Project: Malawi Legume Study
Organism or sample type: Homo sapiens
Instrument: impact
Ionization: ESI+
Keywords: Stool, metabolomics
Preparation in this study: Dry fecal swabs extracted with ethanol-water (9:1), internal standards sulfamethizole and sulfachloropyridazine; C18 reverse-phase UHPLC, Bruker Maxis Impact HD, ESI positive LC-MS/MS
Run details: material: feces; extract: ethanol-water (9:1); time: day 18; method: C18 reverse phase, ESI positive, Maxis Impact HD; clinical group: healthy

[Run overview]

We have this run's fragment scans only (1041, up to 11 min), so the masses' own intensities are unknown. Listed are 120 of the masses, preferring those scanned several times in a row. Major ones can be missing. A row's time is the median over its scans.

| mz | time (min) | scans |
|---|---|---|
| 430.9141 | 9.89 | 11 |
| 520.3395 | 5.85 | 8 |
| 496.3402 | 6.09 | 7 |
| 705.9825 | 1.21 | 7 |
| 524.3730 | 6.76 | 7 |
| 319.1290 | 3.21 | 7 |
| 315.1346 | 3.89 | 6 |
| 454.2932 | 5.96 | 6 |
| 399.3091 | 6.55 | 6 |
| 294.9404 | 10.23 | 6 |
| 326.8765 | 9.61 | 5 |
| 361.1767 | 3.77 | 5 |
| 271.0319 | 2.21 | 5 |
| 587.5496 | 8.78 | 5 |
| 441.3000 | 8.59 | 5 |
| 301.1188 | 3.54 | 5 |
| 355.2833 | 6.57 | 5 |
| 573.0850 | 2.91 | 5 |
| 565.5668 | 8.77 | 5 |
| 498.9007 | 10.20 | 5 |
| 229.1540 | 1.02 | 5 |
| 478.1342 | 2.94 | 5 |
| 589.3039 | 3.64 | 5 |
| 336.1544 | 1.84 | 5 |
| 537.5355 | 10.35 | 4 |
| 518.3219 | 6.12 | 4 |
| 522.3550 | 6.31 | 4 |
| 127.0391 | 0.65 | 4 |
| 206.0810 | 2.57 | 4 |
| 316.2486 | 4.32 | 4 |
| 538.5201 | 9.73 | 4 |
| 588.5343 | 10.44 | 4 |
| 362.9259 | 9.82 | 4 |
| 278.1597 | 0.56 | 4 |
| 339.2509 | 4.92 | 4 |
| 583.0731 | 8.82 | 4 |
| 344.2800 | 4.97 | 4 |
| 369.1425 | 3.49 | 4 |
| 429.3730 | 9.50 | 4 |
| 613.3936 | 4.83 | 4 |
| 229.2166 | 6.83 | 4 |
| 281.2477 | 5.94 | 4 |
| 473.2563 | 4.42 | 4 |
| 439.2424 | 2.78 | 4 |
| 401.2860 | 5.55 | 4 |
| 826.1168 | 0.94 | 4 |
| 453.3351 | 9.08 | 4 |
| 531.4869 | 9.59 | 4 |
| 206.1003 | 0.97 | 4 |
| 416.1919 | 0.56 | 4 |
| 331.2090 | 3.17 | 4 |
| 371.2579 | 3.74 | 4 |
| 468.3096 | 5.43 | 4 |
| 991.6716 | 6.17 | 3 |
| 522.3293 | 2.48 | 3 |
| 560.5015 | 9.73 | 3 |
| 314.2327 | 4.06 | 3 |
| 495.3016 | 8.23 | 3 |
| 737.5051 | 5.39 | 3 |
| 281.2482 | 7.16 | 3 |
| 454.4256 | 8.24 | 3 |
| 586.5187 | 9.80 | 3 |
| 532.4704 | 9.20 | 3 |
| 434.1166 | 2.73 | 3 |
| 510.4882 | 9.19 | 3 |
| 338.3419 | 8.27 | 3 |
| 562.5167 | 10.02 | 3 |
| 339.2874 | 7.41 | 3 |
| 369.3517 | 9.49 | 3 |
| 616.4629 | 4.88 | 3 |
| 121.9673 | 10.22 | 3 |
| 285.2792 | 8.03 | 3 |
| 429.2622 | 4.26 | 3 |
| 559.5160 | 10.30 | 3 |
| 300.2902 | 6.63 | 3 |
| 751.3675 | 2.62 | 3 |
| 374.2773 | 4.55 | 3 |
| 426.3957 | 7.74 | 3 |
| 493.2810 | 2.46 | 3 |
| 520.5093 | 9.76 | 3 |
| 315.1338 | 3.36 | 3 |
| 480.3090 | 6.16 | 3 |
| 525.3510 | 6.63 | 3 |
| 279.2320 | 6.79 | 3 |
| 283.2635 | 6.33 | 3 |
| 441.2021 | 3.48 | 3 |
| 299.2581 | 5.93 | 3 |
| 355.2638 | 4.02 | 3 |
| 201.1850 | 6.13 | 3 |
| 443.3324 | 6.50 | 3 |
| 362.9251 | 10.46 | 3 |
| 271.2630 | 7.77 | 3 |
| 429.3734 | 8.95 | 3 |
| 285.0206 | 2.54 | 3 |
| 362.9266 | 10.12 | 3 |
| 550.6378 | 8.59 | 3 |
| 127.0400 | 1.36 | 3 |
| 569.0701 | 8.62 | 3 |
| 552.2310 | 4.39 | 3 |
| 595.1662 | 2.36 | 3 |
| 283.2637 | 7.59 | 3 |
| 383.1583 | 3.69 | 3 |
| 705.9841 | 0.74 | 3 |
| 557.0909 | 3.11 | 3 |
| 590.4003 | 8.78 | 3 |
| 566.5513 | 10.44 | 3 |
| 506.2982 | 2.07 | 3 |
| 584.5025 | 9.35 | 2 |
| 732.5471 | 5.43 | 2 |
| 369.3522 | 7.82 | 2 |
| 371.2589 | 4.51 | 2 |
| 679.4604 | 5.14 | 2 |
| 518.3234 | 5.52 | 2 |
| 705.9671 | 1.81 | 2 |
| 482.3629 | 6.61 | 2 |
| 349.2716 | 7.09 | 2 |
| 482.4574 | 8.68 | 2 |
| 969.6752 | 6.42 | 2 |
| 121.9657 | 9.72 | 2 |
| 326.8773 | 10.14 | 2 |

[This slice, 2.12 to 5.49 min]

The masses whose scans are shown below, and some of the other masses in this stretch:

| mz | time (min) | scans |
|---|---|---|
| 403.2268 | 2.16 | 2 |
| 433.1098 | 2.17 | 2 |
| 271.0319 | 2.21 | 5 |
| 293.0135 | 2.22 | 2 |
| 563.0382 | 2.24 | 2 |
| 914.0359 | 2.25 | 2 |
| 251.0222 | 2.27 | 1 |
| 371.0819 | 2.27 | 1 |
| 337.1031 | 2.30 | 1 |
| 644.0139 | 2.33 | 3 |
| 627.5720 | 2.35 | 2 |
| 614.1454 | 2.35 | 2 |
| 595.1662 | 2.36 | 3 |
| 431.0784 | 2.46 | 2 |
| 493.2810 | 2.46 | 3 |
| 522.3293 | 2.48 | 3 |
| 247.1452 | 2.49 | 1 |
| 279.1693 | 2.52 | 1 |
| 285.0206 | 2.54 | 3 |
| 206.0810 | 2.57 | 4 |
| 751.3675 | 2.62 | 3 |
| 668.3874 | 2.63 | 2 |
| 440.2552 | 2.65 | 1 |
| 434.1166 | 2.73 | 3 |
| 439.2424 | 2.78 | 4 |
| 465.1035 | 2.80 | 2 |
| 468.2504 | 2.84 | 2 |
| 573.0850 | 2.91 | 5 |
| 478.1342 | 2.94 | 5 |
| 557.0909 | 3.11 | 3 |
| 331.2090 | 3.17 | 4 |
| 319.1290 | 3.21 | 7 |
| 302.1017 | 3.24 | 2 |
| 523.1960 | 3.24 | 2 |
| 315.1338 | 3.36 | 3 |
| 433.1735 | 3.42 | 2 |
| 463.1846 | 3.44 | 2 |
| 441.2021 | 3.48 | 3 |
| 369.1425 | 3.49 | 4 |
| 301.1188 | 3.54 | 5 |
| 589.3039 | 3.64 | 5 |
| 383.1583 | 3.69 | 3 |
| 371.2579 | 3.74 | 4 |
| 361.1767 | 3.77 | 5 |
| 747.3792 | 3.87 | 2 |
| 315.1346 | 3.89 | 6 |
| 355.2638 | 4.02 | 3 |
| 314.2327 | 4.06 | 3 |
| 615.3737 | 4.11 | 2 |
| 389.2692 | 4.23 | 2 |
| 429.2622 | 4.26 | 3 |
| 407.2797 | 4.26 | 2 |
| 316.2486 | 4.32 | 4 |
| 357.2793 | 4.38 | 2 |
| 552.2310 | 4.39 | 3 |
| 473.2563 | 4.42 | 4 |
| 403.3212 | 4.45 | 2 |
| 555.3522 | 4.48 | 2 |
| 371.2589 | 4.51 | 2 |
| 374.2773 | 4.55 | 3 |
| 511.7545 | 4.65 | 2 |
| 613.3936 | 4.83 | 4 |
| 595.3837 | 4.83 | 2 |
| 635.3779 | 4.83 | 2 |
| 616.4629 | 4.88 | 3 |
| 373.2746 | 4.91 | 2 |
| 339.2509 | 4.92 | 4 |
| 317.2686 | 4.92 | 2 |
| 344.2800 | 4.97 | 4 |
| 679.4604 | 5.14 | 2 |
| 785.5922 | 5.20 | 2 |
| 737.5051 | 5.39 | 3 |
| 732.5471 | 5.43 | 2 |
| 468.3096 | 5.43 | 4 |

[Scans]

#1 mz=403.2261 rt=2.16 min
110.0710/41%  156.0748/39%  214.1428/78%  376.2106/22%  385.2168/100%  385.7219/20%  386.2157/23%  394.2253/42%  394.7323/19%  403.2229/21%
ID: Low-mass fragments fit 110.0710 C5H8N3+.

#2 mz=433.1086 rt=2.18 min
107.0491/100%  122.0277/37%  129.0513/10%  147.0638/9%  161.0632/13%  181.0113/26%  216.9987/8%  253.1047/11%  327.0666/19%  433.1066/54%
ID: Low-mass fragments fit 107.0491 C7H7O+.

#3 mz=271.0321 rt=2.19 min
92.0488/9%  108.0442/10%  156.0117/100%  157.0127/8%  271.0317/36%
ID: Neutral formula C9H10N4O2S2 ([M+H]+); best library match sulfamethizole, SMILES Cc1nnc(NS(=O)(=O)c2ccc(N)cc2)s1.
Peak formulas, by exact mass:
  271.0317 precursor
  156.0117 C6H6NO2S+ loss of C3H5N3S
  108.0442 C6H6NO+ loss of C3H5N3OS2
  92.0488 C6H6N+ loss of C3H5N3O2S2

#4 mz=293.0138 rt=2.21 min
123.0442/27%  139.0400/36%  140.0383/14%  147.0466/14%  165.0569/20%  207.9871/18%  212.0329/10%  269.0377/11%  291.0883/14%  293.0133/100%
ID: Comes out with scan 3, and together they fit one molecule, C9H10N4O2S2, as [M+H]+ there and [M+Na]+ here. The ion is then C9H10N4NaO2S2+.

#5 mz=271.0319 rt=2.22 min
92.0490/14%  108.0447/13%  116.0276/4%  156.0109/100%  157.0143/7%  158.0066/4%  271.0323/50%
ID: Level 2: sulfamethizole | C9H10N4O2S2 | [M+H]+ | Cc1nnc(NS(=O)(=O)c2ccc(N)cc2)s1.
Peak formulas, by exact mass:
  271.0323 precursor
  156.0109 C6H6NO2S+ loss of C3H5N3S
  116.0276 C3H6N3S+ loss of C6H5NO2S
  108.0447 C6H6NO+ loss of C3H5N3OS2
  92.0490 C6H6N+ loss of C3H5N3O2S2

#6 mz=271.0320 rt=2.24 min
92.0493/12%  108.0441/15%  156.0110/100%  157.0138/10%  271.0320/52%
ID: Level 2: sulfamethizole | C9H10N4O2S2 | [M+H]+ | Nc1ccc(S(=O)(=O)Nc2nnc(C)s2)cc1.
Peak formulas, by exact mass:
  271.0320 precursor
  156.0110 C6H6NO2S+ loss of C3H5N3S
  108.0441 C6H6NO+ loss of C3H5N3OS2
  92.0493 C6H6N+ loss of C3H5N3O2S2

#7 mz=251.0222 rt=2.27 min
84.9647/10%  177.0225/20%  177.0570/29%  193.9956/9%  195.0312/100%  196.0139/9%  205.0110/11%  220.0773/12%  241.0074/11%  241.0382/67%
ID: Probably not a sample metabolite as such: calcium adduct ion, CaC10H11O5+. A better scan would help confirm this. (p = 0.93)

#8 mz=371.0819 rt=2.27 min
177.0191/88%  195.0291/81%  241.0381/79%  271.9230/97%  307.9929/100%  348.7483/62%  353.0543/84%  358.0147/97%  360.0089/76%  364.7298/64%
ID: Likely metal adduct ion. A better scan would help confirm this. (p = 0.59)

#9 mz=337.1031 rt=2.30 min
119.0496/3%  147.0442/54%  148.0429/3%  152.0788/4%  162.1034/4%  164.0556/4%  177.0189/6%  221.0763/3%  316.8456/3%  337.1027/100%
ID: Tentatively Diethylene glycol dibenzoate, O=C(OCCOCCOC(=O)c1ccccc1)c1ccccc1 (C18H18O5, [M+Na]+). This ion alone may not settle the call. (p = 0.60).
Peak formulas, by exact mass:
  337.1027 precursor
  147.0442 C9H7O2+ loss of C9H11NaO3
  119.0496 C8H7O+

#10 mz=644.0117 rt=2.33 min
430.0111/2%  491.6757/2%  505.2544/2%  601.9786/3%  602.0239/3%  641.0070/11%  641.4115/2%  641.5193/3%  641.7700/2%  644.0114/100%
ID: No annotation.

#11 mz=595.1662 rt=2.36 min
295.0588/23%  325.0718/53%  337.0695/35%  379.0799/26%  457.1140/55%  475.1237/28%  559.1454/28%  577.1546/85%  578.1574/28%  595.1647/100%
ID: Putatively Vicenin 2 (C27H30O15, [M+H]+): O=c1cc(-c2ccc(O)cc2)oc2c(C3OC(CO)C(O)C(O)C3O)c(O)c(C3OC(CO)C(O)C(O)C3O)c(O)c12 The isomer 5,7-dihydroxy-3-(4-hydroxyphenyl)-6,8-bis[3,4,5-trihydroxy-6-(hydroxymethyl)oxan-2-yl]chromen-4-one (O=c1c(-c2ccc(O)cc2)coc2c(C3OC(CO)C(O)C(O)C3O)c(O)c(C3OC(CO)C(O)C(O)C3O)c(O)c12) fits about as well.
Peak formulas, by exact mass:
  595.1647 precursor
  577.1546 C27H29O14+ loss of H2O
  559.1454 C27H27O13+ loss of 2 H2O
  475.1237 C23H23O11+ loss of C4H8O4
  457.1140 C23H21O10+ loss of C4H10O5
  337.0695 C19H13O6+
  295.0588 C17H11O5+

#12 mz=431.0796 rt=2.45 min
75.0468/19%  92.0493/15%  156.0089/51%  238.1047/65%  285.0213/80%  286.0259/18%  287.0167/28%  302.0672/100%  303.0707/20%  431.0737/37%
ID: Likely formula C16H19ClN4O6S ([M+H]+, ion C16H20ClN4O6S+). (p = 0.92).
Peak formulas, by exact mass:
  431.0737 precursor
  287.0167 C9H8ClN4O5+ loss of C7H12OS
  238.1047 C10H14N4O3+•
  92.0493 C6H6N+

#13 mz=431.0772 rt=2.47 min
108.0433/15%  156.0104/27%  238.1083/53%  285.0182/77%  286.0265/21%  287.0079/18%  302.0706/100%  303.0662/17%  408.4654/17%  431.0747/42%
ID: Likely formula C16H19ClN4O6S ([M+H]+, ion C16H20ClN4O6S+). (p = 0.90). Likely class: Benzene and substituted derivatives. A better scan would help confirm this.
Peak formulas, by exact mass:
  431.0747 precursor
  302.0706 C12H17ClN3O2S+ loss of C4H3NO4
  156.0104 C6H6NO2S+
  108.0433 C6H6NO+

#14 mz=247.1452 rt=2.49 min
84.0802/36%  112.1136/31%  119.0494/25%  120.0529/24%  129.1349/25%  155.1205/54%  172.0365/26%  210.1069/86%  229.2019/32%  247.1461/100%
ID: Low-mass fragments fit 84.0802 C5H10N+.

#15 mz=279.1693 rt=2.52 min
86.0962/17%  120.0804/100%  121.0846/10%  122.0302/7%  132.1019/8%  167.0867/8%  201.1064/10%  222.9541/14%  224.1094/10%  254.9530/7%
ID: Likely formula C15H22N2O3 ([M+H]+, ion C15H23N2O3+). A better scan would help confirm this. (p = 0.90).
Structure candidates for C15H22N2O3 [M+H]+, most likely first:
  18% H-Leu-Phe-OH, CC(C)CC(N)C(=O)NC(Cc1ccccc1)C(=O)O
  4% Phenylalanylisoleucine, CCC(C)C(NC(=O)C(N)Cc1ccccc1)C(=O)O
  3% H-Ile-Phe, CCC(C)C(N)C(=O)NC(Cc1ccccc1)C(=O)O
  75% not listed
Peak formulas, by exact mass:
  132.1019 C6H14NO2+ loss of C9H9NO
  120.0804 C8H10N+ loss of C7H13NO3
  86.0962 C5H12N+ loss of C10H11NO3

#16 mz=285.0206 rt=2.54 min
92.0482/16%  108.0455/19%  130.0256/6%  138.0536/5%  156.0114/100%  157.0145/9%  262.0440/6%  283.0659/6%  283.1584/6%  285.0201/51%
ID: Tentatively Sulfachloropyridazine, Nc1ccc(S(=O)(=O)Nc2ccc(Cl)nn2)cc1 (C10H9ClN4O2S, [M+H]+). (p = 0.56).
Structure candidates for C10H9ClN4O2S [M+H]+, most likely first:
  56% Sulfachloropyridazine, Nc1ccc(S(=O)(=O)Nc2ccc(Cl)nn2)cc1
  37% Sulfaclozine, Nc1ccc(S(=O)(=O)Nc2cncc(Cl)n2)cc1
  3% sulfachlorpyrazine, Nc1ccc(S(=O)(=O)Nc2cnc(Cl)cn2)cc1
  4% not listed
Peak formulas, by exact mass:
  285.0201 precursor
  156.0114 C6H6NO2S+ loss of C4H4ClN3

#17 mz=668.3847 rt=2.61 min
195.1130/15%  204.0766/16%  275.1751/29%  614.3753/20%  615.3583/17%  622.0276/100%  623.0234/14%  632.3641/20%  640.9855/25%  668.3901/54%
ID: Losses from the precursor: 2 H2O to 632.3641.

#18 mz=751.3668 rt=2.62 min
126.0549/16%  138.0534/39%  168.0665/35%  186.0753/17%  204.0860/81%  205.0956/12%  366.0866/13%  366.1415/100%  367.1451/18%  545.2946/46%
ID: Low-mass fragments fit 126.0549 C6H8NO2+.

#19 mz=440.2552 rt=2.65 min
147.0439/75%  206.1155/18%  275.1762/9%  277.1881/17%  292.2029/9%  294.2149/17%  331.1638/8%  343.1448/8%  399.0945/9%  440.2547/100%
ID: Likely formula C25H33N3O4 ([M+H]+, ion C25H34N3O4+). (p = 0.78).
Structure candidates for C25H33N3O4 [M+H]+, most likely first:
  11% O=C(C=Cc1ccc(O)cc1)NCCCCNCCCNC(=O)CCc1ccc(O)cc1 (in silico)
  6% O=C(C=Cc1ccc(O)cc1)NCCCNCCCCNC(=O)CCc1ccc(O)cc1 (in silico)
  83% not listed
Peak formulas, by exact mass:
  331.1638 C18H23N2O4+ loss of C7H11N
  292.2029 C18H28O3+•
  147.0439 C9H7O2+

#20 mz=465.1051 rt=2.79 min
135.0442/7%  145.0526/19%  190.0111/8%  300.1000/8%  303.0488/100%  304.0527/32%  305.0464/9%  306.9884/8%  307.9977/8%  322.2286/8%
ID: Ion formula C21H21O12+; adduct and structure open. (p = 0.97).
Peak formulas, by exact mass:
  303.0488 C15H11O7+ loss of C6H10O5
  135.0442 C8H7O2+

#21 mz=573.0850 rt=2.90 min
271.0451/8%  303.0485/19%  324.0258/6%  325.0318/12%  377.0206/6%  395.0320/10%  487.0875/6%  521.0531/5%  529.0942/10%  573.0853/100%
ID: Ion formula C24H22NaO15+; adduct and structure open. (p = 0.96).
Peak formulas, by exact mass:
  573.0853 precursor
  529.0942 C23H22NaO13+ loss of CO2
  487.0875 C23H19O12+ loss of CH3NaO3
  303.0485 C15H11O7+
  271.0451 C11H11O8+

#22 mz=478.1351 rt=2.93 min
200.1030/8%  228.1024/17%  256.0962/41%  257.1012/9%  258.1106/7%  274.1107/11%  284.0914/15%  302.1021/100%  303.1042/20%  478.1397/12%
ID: Ion formula C22H24NO11+; adduct and structure open. (p = 0.94).
Peak formulas, by exact mass:
  302.1021 C16H16NO5+ loss of C6H8O6
  284.0914 C16H14NO4+ loss of C6H10O7
  258.1106 C15H16NO3+
  256.0962 C15H14NO3+
  228.1024 C14H14NO2+

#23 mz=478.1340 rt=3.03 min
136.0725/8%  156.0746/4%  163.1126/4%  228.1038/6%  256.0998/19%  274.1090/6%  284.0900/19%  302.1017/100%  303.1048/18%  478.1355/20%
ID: Ion formula C22H24NO11+; adduct and structure open. (p = 0.94).
Peak formulas, by exact mass:
  478.1355 precursor
  302.1017 C16H16NO5+ loss of C6H8O6
  284.0900 C16H14NO4+ loss of C6H10O7

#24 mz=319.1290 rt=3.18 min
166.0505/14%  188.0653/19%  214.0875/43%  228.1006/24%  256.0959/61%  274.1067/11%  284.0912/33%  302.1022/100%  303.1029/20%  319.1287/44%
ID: Ion formula C16H19N2O5+; adduct and structure open. (p = 0.98).
Peak formulas, by exact mass:
  319.1287 precursor
  302.1022 C16H16NO5+ loss of NH3
  284.0912 C16H14NO4+ loss of H2O + NH3
  274.1067 C15H16NO4+ loss of CH3NO
  256.0959 C15H14NO3+ loss of CH5NO2
  228.1006 C14H14NO2+ loss of C2H5NO3

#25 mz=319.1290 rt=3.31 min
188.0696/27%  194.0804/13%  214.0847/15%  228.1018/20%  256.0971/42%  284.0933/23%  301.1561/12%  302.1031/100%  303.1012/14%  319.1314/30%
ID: Ion formula C16H19N2O5+; adduct and structure open. (p = 0.98).
Peak formulas, by exact mass:
  319.1314 precursor
  302.1031 C16H16NO5+ loss of NH3
  256.0971 C15H14NO3+ loss of CH5NO2
  228.1018 C14H14NO2+ loss of C2H5NO3
  214.0847 C13H12NO2+ loss of C3H7NO3
  194.0804 C10H12NO3+ loss of C6H7NO2
  188.0696 C11H10NO2+ loss of C5H9NO3

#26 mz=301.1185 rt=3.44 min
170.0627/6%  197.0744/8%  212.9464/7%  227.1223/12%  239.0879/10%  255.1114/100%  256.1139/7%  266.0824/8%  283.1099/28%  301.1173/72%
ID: Ion formula C16H17N2O4+; adduct and structure open. (p = 0.97).
Peak formulas, by exact mass:
  301.1173 precursor
  255.1114 C15H15N2O2+ loss of CH2O2

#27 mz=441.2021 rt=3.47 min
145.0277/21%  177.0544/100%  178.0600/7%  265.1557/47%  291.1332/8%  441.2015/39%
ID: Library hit: Diferuloyl putrescine; C24H28N2O6; [M+H]+; COc1cc(C=CC(=O)NCCCCNC(=O)C=Cc2ccc(O)c(OC)c2)ccc1O.
Peak formulas, by exact mass:
  441.2015 precursor
  291.1332 C15H19N2O4+ loss of C9H10O2
  177.0544 C10H9O3+ feruloyl acylium
  145.0277 C9H5O2+

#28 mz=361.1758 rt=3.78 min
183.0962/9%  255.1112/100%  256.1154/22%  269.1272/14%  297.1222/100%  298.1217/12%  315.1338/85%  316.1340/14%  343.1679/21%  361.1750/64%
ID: Likely formula C19H24N2O5 ([M+H]+, ion C19H25N2O5+). (p = 0.93).
Peak formulas, by exact mass:
  361.1750 precursor
  315.1338 C17H19N2O4+ loss of C2H6O
  297.1222 C17H17N2O3+
  269.1272 C16H17N2O2+ loss of C3H8O3
  255.1112 C15H15N2O2+ loss of C4H10O3
  183.0962 C5H15N2O5+ loss of C14H10

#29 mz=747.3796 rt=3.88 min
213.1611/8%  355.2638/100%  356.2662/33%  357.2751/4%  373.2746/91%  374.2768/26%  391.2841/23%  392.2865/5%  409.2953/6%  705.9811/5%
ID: Likely formula C36H58O16 ([M+H]+, ion C36H59O16+). (p = 0.97). Likely class: Steroids and steroid derivatives.
Structure candidates for C36H58O16 [M+H]+, most likely first:
  9% CC(CCC(=O)O)C1CCC2C3C(O)CC4CC(OC5OC(C(=O)O)C(OC6OC(CO)C(O)C(O)C6O)C(O)C5O)CCC4(C)C3CC(O)C12C (in silico)
  7% CC(CCC(=O)O)C1CCC2C3C(O)CC4CC(OC5OC(C(=O)O)C(O)C(OC6OC(CO)C(O)C(O)C6O)C5O)CCC4(C)C3CC(O)C12C (in silico)
  84% not listed
Peak formulas, by exact mass:
  409.2953 C24H41O5+
  391.2841 C24H39O4+
  373.2746 C24H37O3+
  355.2638 C24H35O2+

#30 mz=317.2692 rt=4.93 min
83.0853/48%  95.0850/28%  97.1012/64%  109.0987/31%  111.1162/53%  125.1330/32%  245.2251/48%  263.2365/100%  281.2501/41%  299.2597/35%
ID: Likely formula C18H36O4 ([M+H]+, ion C18H37O4+). (p = 0.98). Likely class: Fatty Acyls.
Peak formulas, by exact mass:
  263.2365 C18H31O+ loss of 3 H2O
  245.2251 C18H29+
  125.1330 C9H17+ loss of C9H20O4
  111.1162 C8H15+
  97.1012 C7H13+
  95.0850 C7H11+
  83.0853 C6H11+

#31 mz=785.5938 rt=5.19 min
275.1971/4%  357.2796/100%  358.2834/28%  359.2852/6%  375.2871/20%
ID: Ion formula C48H81O8+; adduct and structure open. (p = 1.00). Likely class: Steroids and steroid derivatives.
Peak formulas, by exact mass:
  375.2871 C24H39O3+
  357.2796 C24H37O2+

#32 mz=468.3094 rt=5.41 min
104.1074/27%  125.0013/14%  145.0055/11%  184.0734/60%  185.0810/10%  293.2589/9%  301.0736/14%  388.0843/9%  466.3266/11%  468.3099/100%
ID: Level 3: LPC 14:0 | C22H46NO7P | [M+H]+.
Peak formulas, by exact mass:
  468.3099 precursor
  185.0810 C9H13O4+
  184.0734 C5H15NO4P+
  145.0055 C5H6O3P+
  104.1074 C5H14NO+

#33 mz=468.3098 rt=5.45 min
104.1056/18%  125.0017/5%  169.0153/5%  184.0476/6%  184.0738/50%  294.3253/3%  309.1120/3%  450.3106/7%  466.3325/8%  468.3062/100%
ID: [M+H]+ of LPC 14:0, C22H46NO7P (rule-based lipid annotation).
Peak formulas, by exact mass:
  468.3062 precursor
  184.0738 C5H15NO4P+

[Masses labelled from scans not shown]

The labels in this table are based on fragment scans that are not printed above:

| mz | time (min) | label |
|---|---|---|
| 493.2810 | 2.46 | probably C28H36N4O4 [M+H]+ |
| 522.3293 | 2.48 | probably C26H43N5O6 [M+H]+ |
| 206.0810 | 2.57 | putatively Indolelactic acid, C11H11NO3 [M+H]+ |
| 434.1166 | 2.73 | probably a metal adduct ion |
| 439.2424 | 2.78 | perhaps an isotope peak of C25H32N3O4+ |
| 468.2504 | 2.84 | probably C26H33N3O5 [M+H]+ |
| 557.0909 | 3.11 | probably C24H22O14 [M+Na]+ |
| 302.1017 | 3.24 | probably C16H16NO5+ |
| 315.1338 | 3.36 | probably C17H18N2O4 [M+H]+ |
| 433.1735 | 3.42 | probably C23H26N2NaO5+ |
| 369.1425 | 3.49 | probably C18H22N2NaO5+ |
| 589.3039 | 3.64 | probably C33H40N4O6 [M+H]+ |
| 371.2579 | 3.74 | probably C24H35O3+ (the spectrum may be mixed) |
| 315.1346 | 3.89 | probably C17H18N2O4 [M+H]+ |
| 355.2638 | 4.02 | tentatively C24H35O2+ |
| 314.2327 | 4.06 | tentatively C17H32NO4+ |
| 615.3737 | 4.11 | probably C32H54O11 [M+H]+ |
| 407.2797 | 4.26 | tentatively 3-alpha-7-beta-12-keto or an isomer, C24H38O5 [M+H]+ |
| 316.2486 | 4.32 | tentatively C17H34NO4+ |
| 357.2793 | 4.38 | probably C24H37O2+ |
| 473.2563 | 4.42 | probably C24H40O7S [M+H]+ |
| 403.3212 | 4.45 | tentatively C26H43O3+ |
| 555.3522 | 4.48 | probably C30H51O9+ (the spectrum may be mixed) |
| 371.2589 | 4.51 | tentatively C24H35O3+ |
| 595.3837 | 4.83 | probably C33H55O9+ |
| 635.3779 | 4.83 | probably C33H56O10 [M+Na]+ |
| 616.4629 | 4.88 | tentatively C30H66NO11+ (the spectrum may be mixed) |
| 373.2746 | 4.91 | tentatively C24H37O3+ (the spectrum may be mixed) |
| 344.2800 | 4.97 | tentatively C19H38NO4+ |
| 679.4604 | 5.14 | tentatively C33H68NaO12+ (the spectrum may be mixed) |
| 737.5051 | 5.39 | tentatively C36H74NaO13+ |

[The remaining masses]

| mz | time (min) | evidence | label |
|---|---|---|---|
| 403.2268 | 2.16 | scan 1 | unassigned |
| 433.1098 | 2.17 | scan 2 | unassigned |
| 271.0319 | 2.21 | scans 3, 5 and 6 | putatively sulfamethizole, C9H10N4O2S2 [M+H]+, often an added standard |
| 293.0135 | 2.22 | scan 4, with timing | probably [M+Na]+ of the molecule that gives 271.0319 (putatively sulfamethizole), often an added standard |
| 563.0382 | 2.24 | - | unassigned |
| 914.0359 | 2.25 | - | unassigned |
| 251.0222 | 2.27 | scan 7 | probably a calcium adduct ion |
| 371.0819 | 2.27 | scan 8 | probably a metal adduct ion |
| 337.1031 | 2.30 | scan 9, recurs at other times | tentatively Diethylene glycol dibenzoate, C18H18O5 [M+Na]+, usually a lab contaminant (perhaps background, or a peak's tail) |
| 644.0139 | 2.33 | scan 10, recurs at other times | unassigned (perhaps background, or a peak's tail) |
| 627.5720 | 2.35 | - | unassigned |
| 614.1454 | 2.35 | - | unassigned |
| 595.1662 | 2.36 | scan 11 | putatively Vicenin 2 or an isomer, C27H30O15 [M+H]+ |
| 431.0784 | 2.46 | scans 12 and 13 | probably C16H19ClN4O6S [M+H]+ |
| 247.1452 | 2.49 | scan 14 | unassigned |
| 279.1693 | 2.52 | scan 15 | probably C15H22N2O3 [M+H]+ |
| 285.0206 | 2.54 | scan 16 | tentatively Sulfachloropyridazine, C10H9ClN4O2S [M+H]+, often an added standard |
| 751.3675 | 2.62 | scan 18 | unassigned |
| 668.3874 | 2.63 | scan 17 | unassigned |
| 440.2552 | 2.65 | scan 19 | probably C25H33N3O4 [M+H]+ |
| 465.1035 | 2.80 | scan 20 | C21H21O12+ |
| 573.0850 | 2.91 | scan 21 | C24H22NaO15+ |
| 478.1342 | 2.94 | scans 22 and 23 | C22H24NO11+ |
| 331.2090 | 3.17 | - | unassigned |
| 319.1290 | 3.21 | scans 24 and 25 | C16H19N2O5+ |
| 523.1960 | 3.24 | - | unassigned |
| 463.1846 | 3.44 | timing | probably [M+Na]+ of the molecule that gives 441.2021 (putatively Diferuloyl putrescine) |
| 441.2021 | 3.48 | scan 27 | putatively Diferuloyl putrescine, C24H28N2O6 [M+H]+ |
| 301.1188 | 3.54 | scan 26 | C16H17N2O4+ |
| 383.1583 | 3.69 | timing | probably [M+Na]+ of the molecule that gives 361.1767 (C19H24N2O5) |
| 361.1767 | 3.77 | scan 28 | probably C19H24N2O5 [M+H]+ |
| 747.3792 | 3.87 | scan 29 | probably C36H58O16 [M+H]+ |
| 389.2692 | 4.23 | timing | probably [M+H-H2O]+ of the molecule that gives 407.2797 (tentatively 3-alpha-7-beta-12-keto or an isomer) |
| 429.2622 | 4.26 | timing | probably [M+Na]+ of the molecule that gives 407.2797 (tentatively 3-alpha-7-beta-12-keto or an isomer) |
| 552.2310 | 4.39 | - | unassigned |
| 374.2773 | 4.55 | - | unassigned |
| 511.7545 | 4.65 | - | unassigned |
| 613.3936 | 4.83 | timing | probably [M+H]+ of the molecule that gives 635.3779 (C33H56O10) |
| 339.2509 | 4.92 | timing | probably [M+Na]+ of the molecule that gives 317.2686 (C18H36O4) |
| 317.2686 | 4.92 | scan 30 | probably C18H36O4 [M+H]+ |
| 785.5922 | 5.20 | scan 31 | C48H81O8+ |
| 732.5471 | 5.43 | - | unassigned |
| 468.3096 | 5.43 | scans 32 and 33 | LPC 14:0, C22H46NO7P [M+H]+ |

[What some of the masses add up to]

- At 2.21 min, 2 masses probably come from one molecule, putatively sulfamethizole (C9H10N4O2S2), often an added standard: 271.0319 [M+H]+ and 293.0135 [M+Na]+.
- At 3.48 min, 2 masses probably come from one molecule, putatively Diferuloyl putrescine (C24H28N2O6): 441.2021 [M+H]+ and 463.1846 [M+Na]+.
- At 3.77 min, 2 masses probably come from one molecule, C19H24N2O5: 361.1767 [M+H]+ and 383.1583 [M+Na]+.
- At 4.26 min, 3 masses probably come from one molecule, tentatively 3-alpha-7-beta-12-keto or an isomer (C24H38O5): 407.2797 [M+H]+, 429.2622 [M+Na]+ and 389.2692 [M+H-H2O]+.
- At 4.83 min, 2 masses probably come from one molecule, C33H56O10: 635.3779 [M+Na]+ and 613.3936 [M+H]+.
- At 4.92 min, 2 masses probably come from one molecule, C18H36O4: 317.2686 [M+H]+ and 339.2509 [M+Na]+.